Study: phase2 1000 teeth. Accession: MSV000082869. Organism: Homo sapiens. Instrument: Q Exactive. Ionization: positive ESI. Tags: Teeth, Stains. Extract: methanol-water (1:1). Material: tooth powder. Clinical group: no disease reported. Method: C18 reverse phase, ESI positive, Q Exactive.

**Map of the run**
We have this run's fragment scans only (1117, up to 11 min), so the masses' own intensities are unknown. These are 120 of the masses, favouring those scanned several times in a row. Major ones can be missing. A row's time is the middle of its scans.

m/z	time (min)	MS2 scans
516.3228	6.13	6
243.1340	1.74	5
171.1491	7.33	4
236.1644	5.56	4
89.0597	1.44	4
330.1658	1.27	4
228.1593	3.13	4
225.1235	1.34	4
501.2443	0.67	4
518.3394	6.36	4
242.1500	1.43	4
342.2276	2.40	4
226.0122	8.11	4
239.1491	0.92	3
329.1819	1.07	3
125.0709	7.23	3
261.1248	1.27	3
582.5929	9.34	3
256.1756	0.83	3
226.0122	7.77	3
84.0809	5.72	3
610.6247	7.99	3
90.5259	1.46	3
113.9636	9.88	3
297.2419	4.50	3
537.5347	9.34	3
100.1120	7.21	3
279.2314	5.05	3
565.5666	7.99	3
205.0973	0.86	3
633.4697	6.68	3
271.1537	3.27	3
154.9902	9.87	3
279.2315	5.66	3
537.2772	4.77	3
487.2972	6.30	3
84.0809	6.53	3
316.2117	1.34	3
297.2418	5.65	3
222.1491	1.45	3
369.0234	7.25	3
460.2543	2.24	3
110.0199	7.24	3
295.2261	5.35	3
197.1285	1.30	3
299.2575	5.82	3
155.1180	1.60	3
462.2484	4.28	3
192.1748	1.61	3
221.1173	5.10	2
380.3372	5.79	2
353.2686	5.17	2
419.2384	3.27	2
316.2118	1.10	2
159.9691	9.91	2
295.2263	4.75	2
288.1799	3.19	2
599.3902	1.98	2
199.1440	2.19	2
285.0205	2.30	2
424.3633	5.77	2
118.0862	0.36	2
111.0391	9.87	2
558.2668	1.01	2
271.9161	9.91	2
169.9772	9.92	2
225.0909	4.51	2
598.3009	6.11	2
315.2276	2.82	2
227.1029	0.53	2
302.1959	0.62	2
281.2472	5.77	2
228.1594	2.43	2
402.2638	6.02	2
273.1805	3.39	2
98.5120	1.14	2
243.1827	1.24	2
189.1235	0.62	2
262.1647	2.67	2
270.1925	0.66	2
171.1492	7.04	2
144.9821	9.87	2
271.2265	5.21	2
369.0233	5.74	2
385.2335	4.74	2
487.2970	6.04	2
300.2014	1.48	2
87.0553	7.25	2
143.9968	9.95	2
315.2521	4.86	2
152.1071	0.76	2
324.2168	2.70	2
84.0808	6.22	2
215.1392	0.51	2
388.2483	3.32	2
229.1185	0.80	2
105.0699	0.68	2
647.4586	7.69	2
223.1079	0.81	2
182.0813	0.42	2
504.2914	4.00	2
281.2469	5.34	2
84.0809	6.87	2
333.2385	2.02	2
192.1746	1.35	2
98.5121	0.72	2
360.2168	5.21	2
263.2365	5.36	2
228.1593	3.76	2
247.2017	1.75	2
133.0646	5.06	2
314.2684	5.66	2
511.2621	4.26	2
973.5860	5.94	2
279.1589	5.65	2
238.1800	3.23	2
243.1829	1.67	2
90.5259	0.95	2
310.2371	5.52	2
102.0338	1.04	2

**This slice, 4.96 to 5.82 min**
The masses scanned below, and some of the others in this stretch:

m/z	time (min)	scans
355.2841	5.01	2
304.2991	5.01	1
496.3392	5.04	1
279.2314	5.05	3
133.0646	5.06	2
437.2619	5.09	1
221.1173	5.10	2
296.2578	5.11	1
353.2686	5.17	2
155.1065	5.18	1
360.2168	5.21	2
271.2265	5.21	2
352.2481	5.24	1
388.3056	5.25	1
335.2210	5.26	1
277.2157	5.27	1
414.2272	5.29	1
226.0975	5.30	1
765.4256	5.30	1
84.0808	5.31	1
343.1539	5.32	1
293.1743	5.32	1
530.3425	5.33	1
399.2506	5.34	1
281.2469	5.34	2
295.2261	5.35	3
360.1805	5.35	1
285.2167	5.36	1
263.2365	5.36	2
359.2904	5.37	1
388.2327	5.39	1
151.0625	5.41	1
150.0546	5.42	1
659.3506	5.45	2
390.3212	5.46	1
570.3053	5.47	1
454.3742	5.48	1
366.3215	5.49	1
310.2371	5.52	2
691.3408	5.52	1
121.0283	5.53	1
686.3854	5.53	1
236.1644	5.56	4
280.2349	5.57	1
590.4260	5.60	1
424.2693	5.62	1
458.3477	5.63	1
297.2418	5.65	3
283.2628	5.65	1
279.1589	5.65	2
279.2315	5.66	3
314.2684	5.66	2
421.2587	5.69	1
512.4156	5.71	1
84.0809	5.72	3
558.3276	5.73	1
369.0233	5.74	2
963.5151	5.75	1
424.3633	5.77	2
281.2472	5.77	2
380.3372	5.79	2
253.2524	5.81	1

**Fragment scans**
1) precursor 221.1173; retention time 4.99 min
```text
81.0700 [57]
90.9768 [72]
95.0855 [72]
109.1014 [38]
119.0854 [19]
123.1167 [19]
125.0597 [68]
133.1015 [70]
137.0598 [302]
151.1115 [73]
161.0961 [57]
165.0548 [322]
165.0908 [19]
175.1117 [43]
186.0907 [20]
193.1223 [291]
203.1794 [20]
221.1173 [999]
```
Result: Ion formula C13H17O3+; adduct and structure open. Estimated probability 1.00.
Peak formulas, by exact mass:
- 221.1173 = C13H17O3+ (precursor)
- 193.1223 = C12H17O2+
- 175.1117 = C12H15O+
- 165.0908 = C10H13O2+
- 165.0548 = C9H9O3+
- 161.0961 = C11H13O+
- 151.1115 = C10H15O+
- 137.0598 = C8H9O2+
- 133.1015 = C10H13+
- 125.0597 = C7H9O2+
- 123.1167 = C9H15+
- 119.0854 = C9H11+
- 109.1014 = C8H13+
- 95.0855 = C7H11+
- 81.0700 = C6H9+

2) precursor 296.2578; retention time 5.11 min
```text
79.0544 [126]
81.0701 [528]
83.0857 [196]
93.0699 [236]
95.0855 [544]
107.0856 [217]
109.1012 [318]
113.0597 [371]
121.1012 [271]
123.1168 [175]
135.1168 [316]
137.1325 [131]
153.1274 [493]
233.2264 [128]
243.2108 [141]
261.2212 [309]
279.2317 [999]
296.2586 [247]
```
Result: Ion formula C18H34NO2+; adduct and structure open. Estimated probability 1.00.
Peak formulas, by exact mass:
- 296.2586 = C18H34NO2+ (precursor)
- 279.2317 = C18H31O2+
- 261.2212 = C18H29O+
- 243.2108 = C18H27+
- 233.2264 = C17H29+
- 153.1274 = C10H17O+
- 137.1325 = C10H17+
- 135.1168 = C10H15+
- 123.1168 = C9H15+
- 121.1012 = C9H13+
- 113.0597 = C6H9O2+
- 109.1012 = C8H13+
- 107.0856 = C8H11+
- 95.0855 = C7H11+
- 93.0699 = C7H9+
- 83.0857 = C6H11+
- 81.0701 = C6H9+
- 79.0544 = C6H7+

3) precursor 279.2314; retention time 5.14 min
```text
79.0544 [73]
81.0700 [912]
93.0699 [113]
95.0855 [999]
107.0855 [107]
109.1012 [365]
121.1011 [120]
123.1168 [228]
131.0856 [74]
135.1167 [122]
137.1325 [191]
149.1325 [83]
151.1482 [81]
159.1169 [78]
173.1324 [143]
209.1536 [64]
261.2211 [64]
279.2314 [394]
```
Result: C18H30O2, seen as [M+H]+: FA 18:3. Class: fatty acid.
Peak formulas, by exact mass:
- 279.2314 = C18H31O2+ (precursor)
- 261.2211 = C18H29O+
- 209.1536 = C13H21O2+
- 151.1482 = C11H19+
- 149.1325 = C11H17+
- 137.1325 = C10H17+
- 135.1167 = C10H15+
- 131.0856 = C10H11+
- 123.1168 = C9H15+
- 121.1011 = C9H13+
- 109.1012 = C8H13+
- 107.0855 = C8H11+
- 95.0855 = C7H11+
- 93.0699 = C7H9+
- 81.0700 = C6H9+
- 79.0544 = C6H7+

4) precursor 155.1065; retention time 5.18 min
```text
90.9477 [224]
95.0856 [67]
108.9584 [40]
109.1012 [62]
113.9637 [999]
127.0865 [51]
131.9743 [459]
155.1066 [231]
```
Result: Best ion formula, uncertain: C9H15O2+. Much of the strong signal is not assigned to this ion.

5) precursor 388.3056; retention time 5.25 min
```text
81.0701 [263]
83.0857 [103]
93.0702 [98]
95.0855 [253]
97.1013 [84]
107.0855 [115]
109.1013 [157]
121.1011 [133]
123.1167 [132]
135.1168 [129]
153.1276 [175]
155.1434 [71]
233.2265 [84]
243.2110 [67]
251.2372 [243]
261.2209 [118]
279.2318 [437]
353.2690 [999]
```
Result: Probably MG 18:2;O, C21H38O5, as [M+NH4]+. Estimated probability 0.82.
Peak formulas, by exact mass:
- 353.2690 = C21H37O4+
- 279.2318 = C18H31O2+
- 261.2209 = C18H29O+
- 251.2372 = C17H31O+
- 243.2110 = C18H27+
- 155.1434 = C10H19O+
- 153.1276 = C10H17O+
- 135.1168 = C10H15+
- 123.1167 = C9H15+
- 121.1011 = C9H13+
- 109.1013 = C8H13+
- 107.0855 = C8H11+
- 97.1013 = C7H13+
- 95.0855 = C7H11+
- 93.0702 = C7H9+
- 83.0857 = C6H11+
- 81.0701 = C6H9+

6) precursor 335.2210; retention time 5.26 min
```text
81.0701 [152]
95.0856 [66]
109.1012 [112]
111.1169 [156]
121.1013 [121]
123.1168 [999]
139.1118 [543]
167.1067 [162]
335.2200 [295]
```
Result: Likely formula C20H30O4 ([M+H]+, ion C20H31O4+). Estimated probability 0.75. Class: Prenol lipids.
Peak formulas, by exact mass:
- 335.2200 = C20H31O4+ (precursor)
- 167.1067 = C10H15O2+
- 139.1118 = C9H15O+
- 123.1168 = C9H15+
- 121.1013 = C9H13+
- 111.1169 = C8H15+
- 109.1012 = C8H13+
- 95.0856 = C7H11+
- 81.0701 = C6H9+

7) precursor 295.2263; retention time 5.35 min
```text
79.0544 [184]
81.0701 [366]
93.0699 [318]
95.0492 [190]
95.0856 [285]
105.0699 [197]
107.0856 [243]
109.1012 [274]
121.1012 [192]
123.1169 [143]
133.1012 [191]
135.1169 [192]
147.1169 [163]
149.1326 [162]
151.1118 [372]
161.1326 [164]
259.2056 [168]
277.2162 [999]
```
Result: A weak lead: FA 18:3;O, C18H30O3, [M+H]+. Estimated probability 0.55.
Peak formulas, by exact mass:
- 277.2162 = C18H29O2+
- 259.2056 = C18H27O+
- 161.1326 = C12H17+
- 151.1118 = C10H15O+
- 149.1326 = C11H17+
- 147.1169 = C11H15+
- 135.1169 = C10H15+
- 133.1012 = C10H13+
- 123.1169 = C9H15+
- 121.1012 = C9H13+
- 109.1012 = C8H13+
- 107.0856 = C8H11+
- 105.0699 = C8H9+
- 95.0856 = C7H11+
- 95.0492 = C6H7O+
- 93.0699 = C7H9+
- 81.0701 = C6H9+
- 79.0544 = C6H7+

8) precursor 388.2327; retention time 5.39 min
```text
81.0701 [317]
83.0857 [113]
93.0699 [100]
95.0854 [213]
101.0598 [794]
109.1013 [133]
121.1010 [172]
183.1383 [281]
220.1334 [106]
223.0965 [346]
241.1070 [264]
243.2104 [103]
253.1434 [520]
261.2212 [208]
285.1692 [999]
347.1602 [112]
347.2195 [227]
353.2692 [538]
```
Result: Likely formula C19H30O7 ([M+NH4]+, ion C19H34NO7+). Estimated probability 0.77. Class: Carboxylic acids and derivatives. This scan alone may not settle the call.
Peak formulas, by exact mass:
- 285.1692 = C15H25O5+
- 261.2212 = C18H29O+
- 253.1434 = C14H21O4+
- 243.2104 = C18H27+
- 241.1070 = C12H17O5+
- 183.1383 = C11H19O2+
- 121.1010 = C9H13+
- 109.1013 = C8H13+
- 101.0598 = C5H9O2+
- 95.0854 = C7H11+
- 93.0699 = C7H9+
- 83.0857 = C6H11+
- 81.0701 = C6H9+

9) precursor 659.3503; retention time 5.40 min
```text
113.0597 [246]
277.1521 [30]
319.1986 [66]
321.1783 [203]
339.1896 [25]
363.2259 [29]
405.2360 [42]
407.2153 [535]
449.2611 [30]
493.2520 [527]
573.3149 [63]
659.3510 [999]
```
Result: Likely formula C33H52N2O10 ([M+Na]+, ion C33H52N2NaO10+). Estimated probability 0.87.
Peak formulas, by exact mass:
- 659.3510 = C33H52N2NaO10+ (precursor)
- 493.2520 = C23H38N2NaO8+
- 449.2611 = C22H38N2NaO6+
- 407.2153 = C19H32N2NaO6+
- 405.2360 = C20H34N2NaO5+
- 363.2259 = C18H32N2NaO4+
- 339.1896 = C15H28N2NaO5+
- 321.1783 = C15H26N2NaO4+
- 319.1986 = C16H28N2NaO3+
- 277.1521 = C13H22N2NaO3+
- 113.0597 = C6H9O2+

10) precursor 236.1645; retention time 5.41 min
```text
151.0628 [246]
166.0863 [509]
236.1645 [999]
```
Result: [M+H]+ of C14H21NO2; best candidate, uncertain: Padimate A, CCCCCOC(=O)c1ccc(N(C)C)cc1. Estimated probability 0.63. Class: Benzene and substituted derivatives.
Possible structures for C14H21NO2 [M+H]+ (probability):
- Padimate A, CCCCCOC(=O)c1ccc(N(C)C)cc1 (78%)
- 3-methylbutyl 3-(dimethylamino)benzoate, CC(C)CCOC(=O)c1cccc(N(C)C)c1 (4%)
- none of these (18%)
Peak formulas, by exact mass:
- 236.1645 = C14H22NO2+ (precursor)
- 166.0863 = C9H12NO2+
- 151.0628 = C8H9NO2+•

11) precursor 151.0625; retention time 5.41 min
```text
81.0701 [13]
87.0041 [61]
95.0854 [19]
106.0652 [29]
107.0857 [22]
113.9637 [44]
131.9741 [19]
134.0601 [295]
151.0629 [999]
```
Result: Fragments with one fitting formula: 106.0652 C7H8N+. No confident formula. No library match.

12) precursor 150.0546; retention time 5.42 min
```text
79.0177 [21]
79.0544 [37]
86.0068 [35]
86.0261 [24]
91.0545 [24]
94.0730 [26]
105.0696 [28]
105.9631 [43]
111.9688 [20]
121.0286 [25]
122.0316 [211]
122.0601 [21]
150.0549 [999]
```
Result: Best ion formula, uncertain: C8H8NO2+.

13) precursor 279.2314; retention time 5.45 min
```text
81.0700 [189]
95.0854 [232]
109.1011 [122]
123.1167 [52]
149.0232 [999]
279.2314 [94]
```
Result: Ion formula C18H31O2+; adduct and structure open. Much of the strong signal is not assigned to this ion.

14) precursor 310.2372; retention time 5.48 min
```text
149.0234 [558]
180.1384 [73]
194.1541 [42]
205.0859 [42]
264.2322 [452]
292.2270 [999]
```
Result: Likely formula C18H31NO3 ([M+H]+, ion C18H32NO3+). Estimated probability 0.77.
Peak formulas, by exact mass:
- 292.2270 = C18H30NO2+
- 264.2322 = C17H30NO+
- 194.1541 = C12H20NO+
- 180.1384 = C11H18NO+

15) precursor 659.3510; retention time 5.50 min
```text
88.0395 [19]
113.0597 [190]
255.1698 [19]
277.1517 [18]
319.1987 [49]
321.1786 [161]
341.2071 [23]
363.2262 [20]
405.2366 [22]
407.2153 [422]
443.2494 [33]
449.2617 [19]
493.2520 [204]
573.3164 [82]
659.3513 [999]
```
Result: Likely formula C33H52N2O10 ([M+Na]+, ion C33H52N2NaO10+). Estimated probability 0.87.
Peak formulas, by exact mass:
- 659.3513 = C33H52N2NaO10+ (precursor)
- 493.2520 = C23H38N2NaO8+
- 449.2617 = C22H38N2NaO6+
- 407.2153 = C19H32N2NaO6+
- 405.2366 = C20H34N2NaO5+
- 363.2262 = C18H32N2NaO4+
- 341.2071 = C17H29N2O5+
- 321.1786 = C15H26N2NaO4+
- 319.1987 = C16H28N2NaO3+
- 277.1517 = C13H22N2NaO3+
- 255.1698 = C13H23N2O3+
- 113.0597 = C6H9O2+
- 88.0395 = C3H6NO2+

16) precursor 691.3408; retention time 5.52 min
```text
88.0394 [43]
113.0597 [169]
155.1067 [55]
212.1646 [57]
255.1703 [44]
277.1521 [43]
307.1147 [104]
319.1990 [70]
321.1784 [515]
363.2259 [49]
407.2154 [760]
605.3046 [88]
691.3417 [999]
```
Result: Fragments with one fitting formula: 155.1067 C9H15O2+, 113.0597 C6H9O2+, 88.0394 C3H6NO2+. No confident formula. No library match.

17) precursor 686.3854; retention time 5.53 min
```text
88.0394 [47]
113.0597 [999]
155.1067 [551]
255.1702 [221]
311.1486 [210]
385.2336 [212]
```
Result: Fragments with one fitting formula: 155.1067 C9H15O2+, 113.0597 C6H9O2+. Candidate ion formulas, none certain: C33H56N3O12+ 0.24. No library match.

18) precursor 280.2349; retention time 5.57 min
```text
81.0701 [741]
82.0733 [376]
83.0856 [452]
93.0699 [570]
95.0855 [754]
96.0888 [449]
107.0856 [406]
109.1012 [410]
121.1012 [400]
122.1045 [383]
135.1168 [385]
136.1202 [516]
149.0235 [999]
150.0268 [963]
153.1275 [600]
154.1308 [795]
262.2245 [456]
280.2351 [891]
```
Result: Ion formula C18H31O2+; adduct and structure open. The selected precursor is its M+1 isotope peak.

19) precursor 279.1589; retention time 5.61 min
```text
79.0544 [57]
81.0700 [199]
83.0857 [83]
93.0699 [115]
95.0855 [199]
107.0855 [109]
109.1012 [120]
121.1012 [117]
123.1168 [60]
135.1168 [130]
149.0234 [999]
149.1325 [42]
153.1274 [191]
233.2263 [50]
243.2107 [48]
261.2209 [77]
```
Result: Tentatively Dibutyl phthalate, CCCCOC(=O)c1ccccc1C(=O)OCCCC or a related isomer (C16H22O4, [M+H]+). Estimated probability 0.63. Class: Benzene and substituted derivatives.
Peak formulas, by exact mass:
- 153.1274 = C10H17O+
- 149.1325 = C11H17+
- 149.0234 = C8H5O3+
- 135.1168 = C10H15+
- 123.1168 = C9H15+
- 121.1012 = C9H13+
- 109.1012 = C8H13+
- 107.0855 = C8H11+
- 95.0855 = C7H11+
- 93.0699 = C7H9+
- 83.0857 = C6H11+
- 81.0700 = C6H9+
- 79.0544 = C6H7+

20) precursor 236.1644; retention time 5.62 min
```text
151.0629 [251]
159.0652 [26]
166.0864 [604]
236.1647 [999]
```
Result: [M+H]+ of C14H21NO2; best candidate, uncertain: Padimate A, CCCCCOC(=O)c1ccc(N(C)C)cc1. Estimated probability 0.63.
Possible structures for C14H21NO2 [M+H]+ (probability):
- Padimate A, CCCCCOC(=O)c1ccc(N(C)C)cc1 (78%)
- 3-methylbutyl 3-(dimethylamino)benzoate, CC(C)CCOC(=O)c1cccc(N(C)C)c1 (4%)
- none of these (18%)
Peak formulas, by exact mass:
- 236.1647 = C14H22NO2+ (precursor)
- 166.0864 = C9H12NO2+
- 151.0629 = C8H9NO2+•

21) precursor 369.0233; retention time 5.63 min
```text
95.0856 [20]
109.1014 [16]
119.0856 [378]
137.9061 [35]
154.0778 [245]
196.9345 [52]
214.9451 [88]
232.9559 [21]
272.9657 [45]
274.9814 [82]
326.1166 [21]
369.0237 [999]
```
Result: Candidate ion formulas, none certain: C18H14BrN2O2+ 0.87. The first would be C18H13BrN2O2 as [M+H]+. If C18H14BrN2O2+: assigned ions: 274.9814 C12H8BrN2O+, 272.9657 C12H6BrN2O+, 214.9451 C6H4BrN2O2+. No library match.

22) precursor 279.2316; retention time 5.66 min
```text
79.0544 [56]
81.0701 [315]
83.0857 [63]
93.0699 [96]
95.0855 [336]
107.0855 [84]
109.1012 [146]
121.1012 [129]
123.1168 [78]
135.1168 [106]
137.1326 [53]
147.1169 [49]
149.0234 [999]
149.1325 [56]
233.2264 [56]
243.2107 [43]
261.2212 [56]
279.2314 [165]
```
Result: Ion formula C18H31O2+; adduct and structure open. Estimated probability 1.00. Class: Fatty Acyls.
Peak formulas, by exact mass:
- 279.2314 = C18H31O2+ (precursor)
- 261.2212 = C18H29O+
- 243.2107 = C18H27+
- 233.2264 = C17H29+
- 149.1325 = C11H17+
- 147.1169 = C11H15+
- 137.1326 = C10H17+
- 135.1168 = C10H15+
- 123.1168 = C9H15+
- 121.1012 = C9H13+
- 109.1012 = C8H13+
- 107.0855 = C8H11+
- 95.0855 = C7H11+
- 93.0699 = C7H9+
- 83.0857 = C6H11+
- 81.0701 = C6H9+
- 79.0544 = C6H7+

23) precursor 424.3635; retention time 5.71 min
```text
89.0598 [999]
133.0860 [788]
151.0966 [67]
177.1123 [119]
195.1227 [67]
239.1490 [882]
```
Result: Likely Laureth-5, CCCCCCCCCCCCOCCOCCOCCOCCOCCO or a close isomer (C22H46O6, [M+NH4]+). Estimated probability 0.78.
Possible structures for C22H46O6 [M+NH4]+ (probability):
- Laureth-5, CCCCCCCCCCCCOCCOCCOCCOCCOCCO (49%)
- CCCCCCCCCCC(C)OCCOCCOCCOCCOCCO (17%)
- CCCCCCCCCC(CC)OCCOCCOCCOCCOCCO (9%)
- CCCCCCCC(CCCC)OCCOCCOCCOCCOCCO (4%)
- none of these (21%)
Peak formulas, by exact mass:
- 239.1490 = C10H23O6+
- 195.1227 = C8H19O5+
- 151.0966 = C6H15O4+

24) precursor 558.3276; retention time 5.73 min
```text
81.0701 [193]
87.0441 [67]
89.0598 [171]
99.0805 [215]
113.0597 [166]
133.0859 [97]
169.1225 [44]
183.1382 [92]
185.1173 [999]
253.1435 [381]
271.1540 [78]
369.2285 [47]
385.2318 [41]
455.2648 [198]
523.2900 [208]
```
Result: Likely formula C28H44O10 ([M+NH4]+, ion C28H48NO10+). Estimated probability 0.96. Class: Carboxylic acids and derivatives.
Peak formulas, by exact mass:
- 523.2900 = C28H43O9+
- 455.2648 = C24H39O8+
- 369.2285 = C20H33O6+
- 271.1540 = C14H23O5+
- 253.1435 = C14H21O4+
- 185.1173 = C10H17O3+
- 183.1382 = C11H19O2+
- 169.1225 = C10H17O2+
- 133.0859 = C6H13O3+
- 113.0597 = C6H9O2+
- 99.0805 = C6H11O+
- 89.0598 = C4H9O2+
- 87.0441 = C4H7O2+
- 81.0701 = C6H9+

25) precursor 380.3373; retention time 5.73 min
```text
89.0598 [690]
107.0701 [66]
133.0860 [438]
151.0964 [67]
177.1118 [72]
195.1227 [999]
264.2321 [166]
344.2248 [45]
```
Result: Tentatively 3,6,9,12-Tetraoxatetracosan-1-ol, CCCCCCCCCCCCOCCOCCOCCOCCO or a related isomer (C20H42O5, [M+NH4]+). Estimated probability 0.68. Class: Organooxygen compounds.
Peak formulas, by exact mass:
- 264.2321 = C17H30NO+
- 195.1227 = C8H19O5+
- 151.0964 = C6H15O4+
- 107.0701 = C4H11O3+

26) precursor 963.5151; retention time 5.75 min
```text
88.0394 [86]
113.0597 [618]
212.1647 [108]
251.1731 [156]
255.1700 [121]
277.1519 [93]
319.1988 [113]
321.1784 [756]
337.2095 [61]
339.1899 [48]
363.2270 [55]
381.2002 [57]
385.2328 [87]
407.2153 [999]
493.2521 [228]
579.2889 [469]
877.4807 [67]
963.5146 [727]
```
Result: Fragments with one fitting formula: 113.0597 C6H9O2+, 88.0394 C3H6NO2+. No confident formula. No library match.

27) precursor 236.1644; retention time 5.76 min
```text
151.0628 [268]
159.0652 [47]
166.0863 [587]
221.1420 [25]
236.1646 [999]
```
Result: [M+H]+ of C14H21NO2; best candidate, uncertain: Padimate A, CCCCCOC(=O)c1ccc(N(C)C)cc1. Estimated probability 0.63.
Possible structures for C14H21NO2 [M+H]+ (probability):
- Padimate A, CCCCCOC(=O)c1ccc(N(C)C)cc1 (78%)
- 3-methylbutyl 3-(dimethylamino)benzoate, CC(C)CCOC(=O)c1cccc(N(C)C)c1 (4%)
- none of these (18%)
Peak formulas, by exact mass:
- 236.1646 = C14H22NO2+ (precursor)
- 166.0863 = C9H12NO2+
- 151.0628 = C8H9NO2+•

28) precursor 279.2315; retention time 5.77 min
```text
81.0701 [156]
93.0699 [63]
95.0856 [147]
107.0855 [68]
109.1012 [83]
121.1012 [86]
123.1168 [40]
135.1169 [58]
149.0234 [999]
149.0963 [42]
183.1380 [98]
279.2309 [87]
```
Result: Ion formula C18H31O2+; adduct and structure open. Much of the strong signal is not assigned to this ion.

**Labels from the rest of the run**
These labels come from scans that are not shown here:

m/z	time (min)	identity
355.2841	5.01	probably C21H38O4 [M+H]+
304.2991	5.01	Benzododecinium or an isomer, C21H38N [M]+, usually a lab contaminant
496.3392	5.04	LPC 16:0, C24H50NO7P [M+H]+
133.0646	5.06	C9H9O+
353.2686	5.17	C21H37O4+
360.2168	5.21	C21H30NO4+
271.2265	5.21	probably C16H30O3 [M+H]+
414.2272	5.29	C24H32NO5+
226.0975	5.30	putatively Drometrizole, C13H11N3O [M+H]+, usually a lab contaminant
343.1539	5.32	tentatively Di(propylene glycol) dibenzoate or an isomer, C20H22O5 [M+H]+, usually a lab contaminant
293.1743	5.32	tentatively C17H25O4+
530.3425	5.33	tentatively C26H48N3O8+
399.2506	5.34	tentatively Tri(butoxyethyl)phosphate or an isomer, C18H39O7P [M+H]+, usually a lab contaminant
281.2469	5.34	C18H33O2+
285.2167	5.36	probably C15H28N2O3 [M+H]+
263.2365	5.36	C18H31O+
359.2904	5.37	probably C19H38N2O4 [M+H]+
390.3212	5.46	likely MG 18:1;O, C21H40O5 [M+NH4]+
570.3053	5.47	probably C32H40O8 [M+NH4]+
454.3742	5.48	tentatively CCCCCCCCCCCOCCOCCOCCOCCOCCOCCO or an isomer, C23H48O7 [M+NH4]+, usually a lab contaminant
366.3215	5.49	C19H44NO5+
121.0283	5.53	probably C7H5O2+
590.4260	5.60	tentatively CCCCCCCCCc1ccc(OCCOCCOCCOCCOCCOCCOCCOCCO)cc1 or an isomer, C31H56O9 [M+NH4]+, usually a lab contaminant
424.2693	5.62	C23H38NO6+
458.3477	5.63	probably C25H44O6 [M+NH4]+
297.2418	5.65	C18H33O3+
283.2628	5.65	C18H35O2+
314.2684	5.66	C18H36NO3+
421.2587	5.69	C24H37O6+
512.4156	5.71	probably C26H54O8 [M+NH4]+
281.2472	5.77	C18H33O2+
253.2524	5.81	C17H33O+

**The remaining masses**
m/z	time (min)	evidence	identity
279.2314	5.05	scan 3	putatively FA 18:3, C18H30O2 [M+H]+
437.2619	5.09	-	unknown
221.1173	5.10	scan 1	C13H17O3+
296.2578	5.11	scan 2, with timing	probably [M+NH4]+ of the molecule that gives 279.2314 (putatively FA 18:3)
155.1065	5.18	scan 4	tentatively C9H15O2+ (the spectrum may be mixed)
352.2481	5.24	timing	probably [M+NH4]+ of the molecule that gives 335.2210 (C20H30O4)
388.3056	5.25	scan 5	likely MG 18:2;O, C21H38O5 [M+NH4]+
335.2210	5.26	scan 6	probably C20H30O4 [M+H]+
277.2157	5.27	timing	probably [M+H-H2O]+ of the molecule that gives 295.2261 (tentatively FA 18:3;O)
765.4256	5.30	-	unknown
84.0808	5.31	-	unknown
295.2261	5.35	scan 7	tentatively FA 18:3;O, C18H30O3 [M+H]+
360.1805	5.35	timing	probably [M+NH4]+ of the molecule that gives 343.1539 (tentatively Di(propylene glycol) dibenzoate or an isomer), usually a lab contaminant
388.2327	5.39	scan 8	probably C19H30O7 [M+NH4]+
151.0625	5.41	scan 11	unknown
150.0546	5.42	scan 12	tentatively C8H8NO2+
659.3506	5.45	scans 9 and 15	probably C33H52N2O10 [M+Na]+
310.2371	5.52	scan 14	probably C18H31NO3 [M+H]+
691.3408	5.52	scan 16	unknown
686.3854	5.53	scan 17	unknown
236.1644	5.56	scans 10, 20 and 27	tentatively Padimate A, C14H21NO2 [M+H]+
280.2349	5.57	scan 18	perhaps an isotope peak of C18H31O2+
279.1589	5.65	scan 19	tentatively Dibutyl phthalate or an isomer, C16H22O4 [M+H]+, usually a lab contaminant
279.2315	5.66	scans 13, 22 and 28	probably C18H31O2+ (the spectrum may be mixed)
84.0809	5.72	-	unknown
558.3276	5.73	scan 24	probably C28H44O10 [M+NH4]+
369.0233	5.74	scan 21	unknown
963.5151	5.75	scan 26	unknown
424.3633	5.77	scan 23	likely Laureth-5 or an isomer, C22H46O6 [M+NH4]+, usually a lab contaminant
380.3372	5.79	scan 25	tentatively 3,6,9,12-Tetraoxatetracosan-1-ol or an isomer, C20H42O5 [M+NH4]+, usually a lab contaminant

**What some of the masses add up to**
- At 5.05 min, 2 masses probably come from one molecule, putatively FA 18:3 (C18H30O2): 279.2314 [M+H]+ and 296.2578 [M+NH4]+.
- At 5.26 min, 2 masses probably come from one molecule, C20H30O4: 335.2210 [M+H]+ and 352.2481 [M+NH4]+.
- At 5.32 min, 2 masses probably come from one molecule, tentatively Di(propylene glycol) dibenzoate or an isomer (C20H22O5), usually a lab contaminant: 343.1539 [M+H]+ and 360.1805 [M+NH4]+.
- At 5.35 min, 2 masses probably come from one molecule, tentatively FA 18:3;O (C18H30O3): 295.2261 [M+H]+ and 277.2157 [M+H-H2O]+.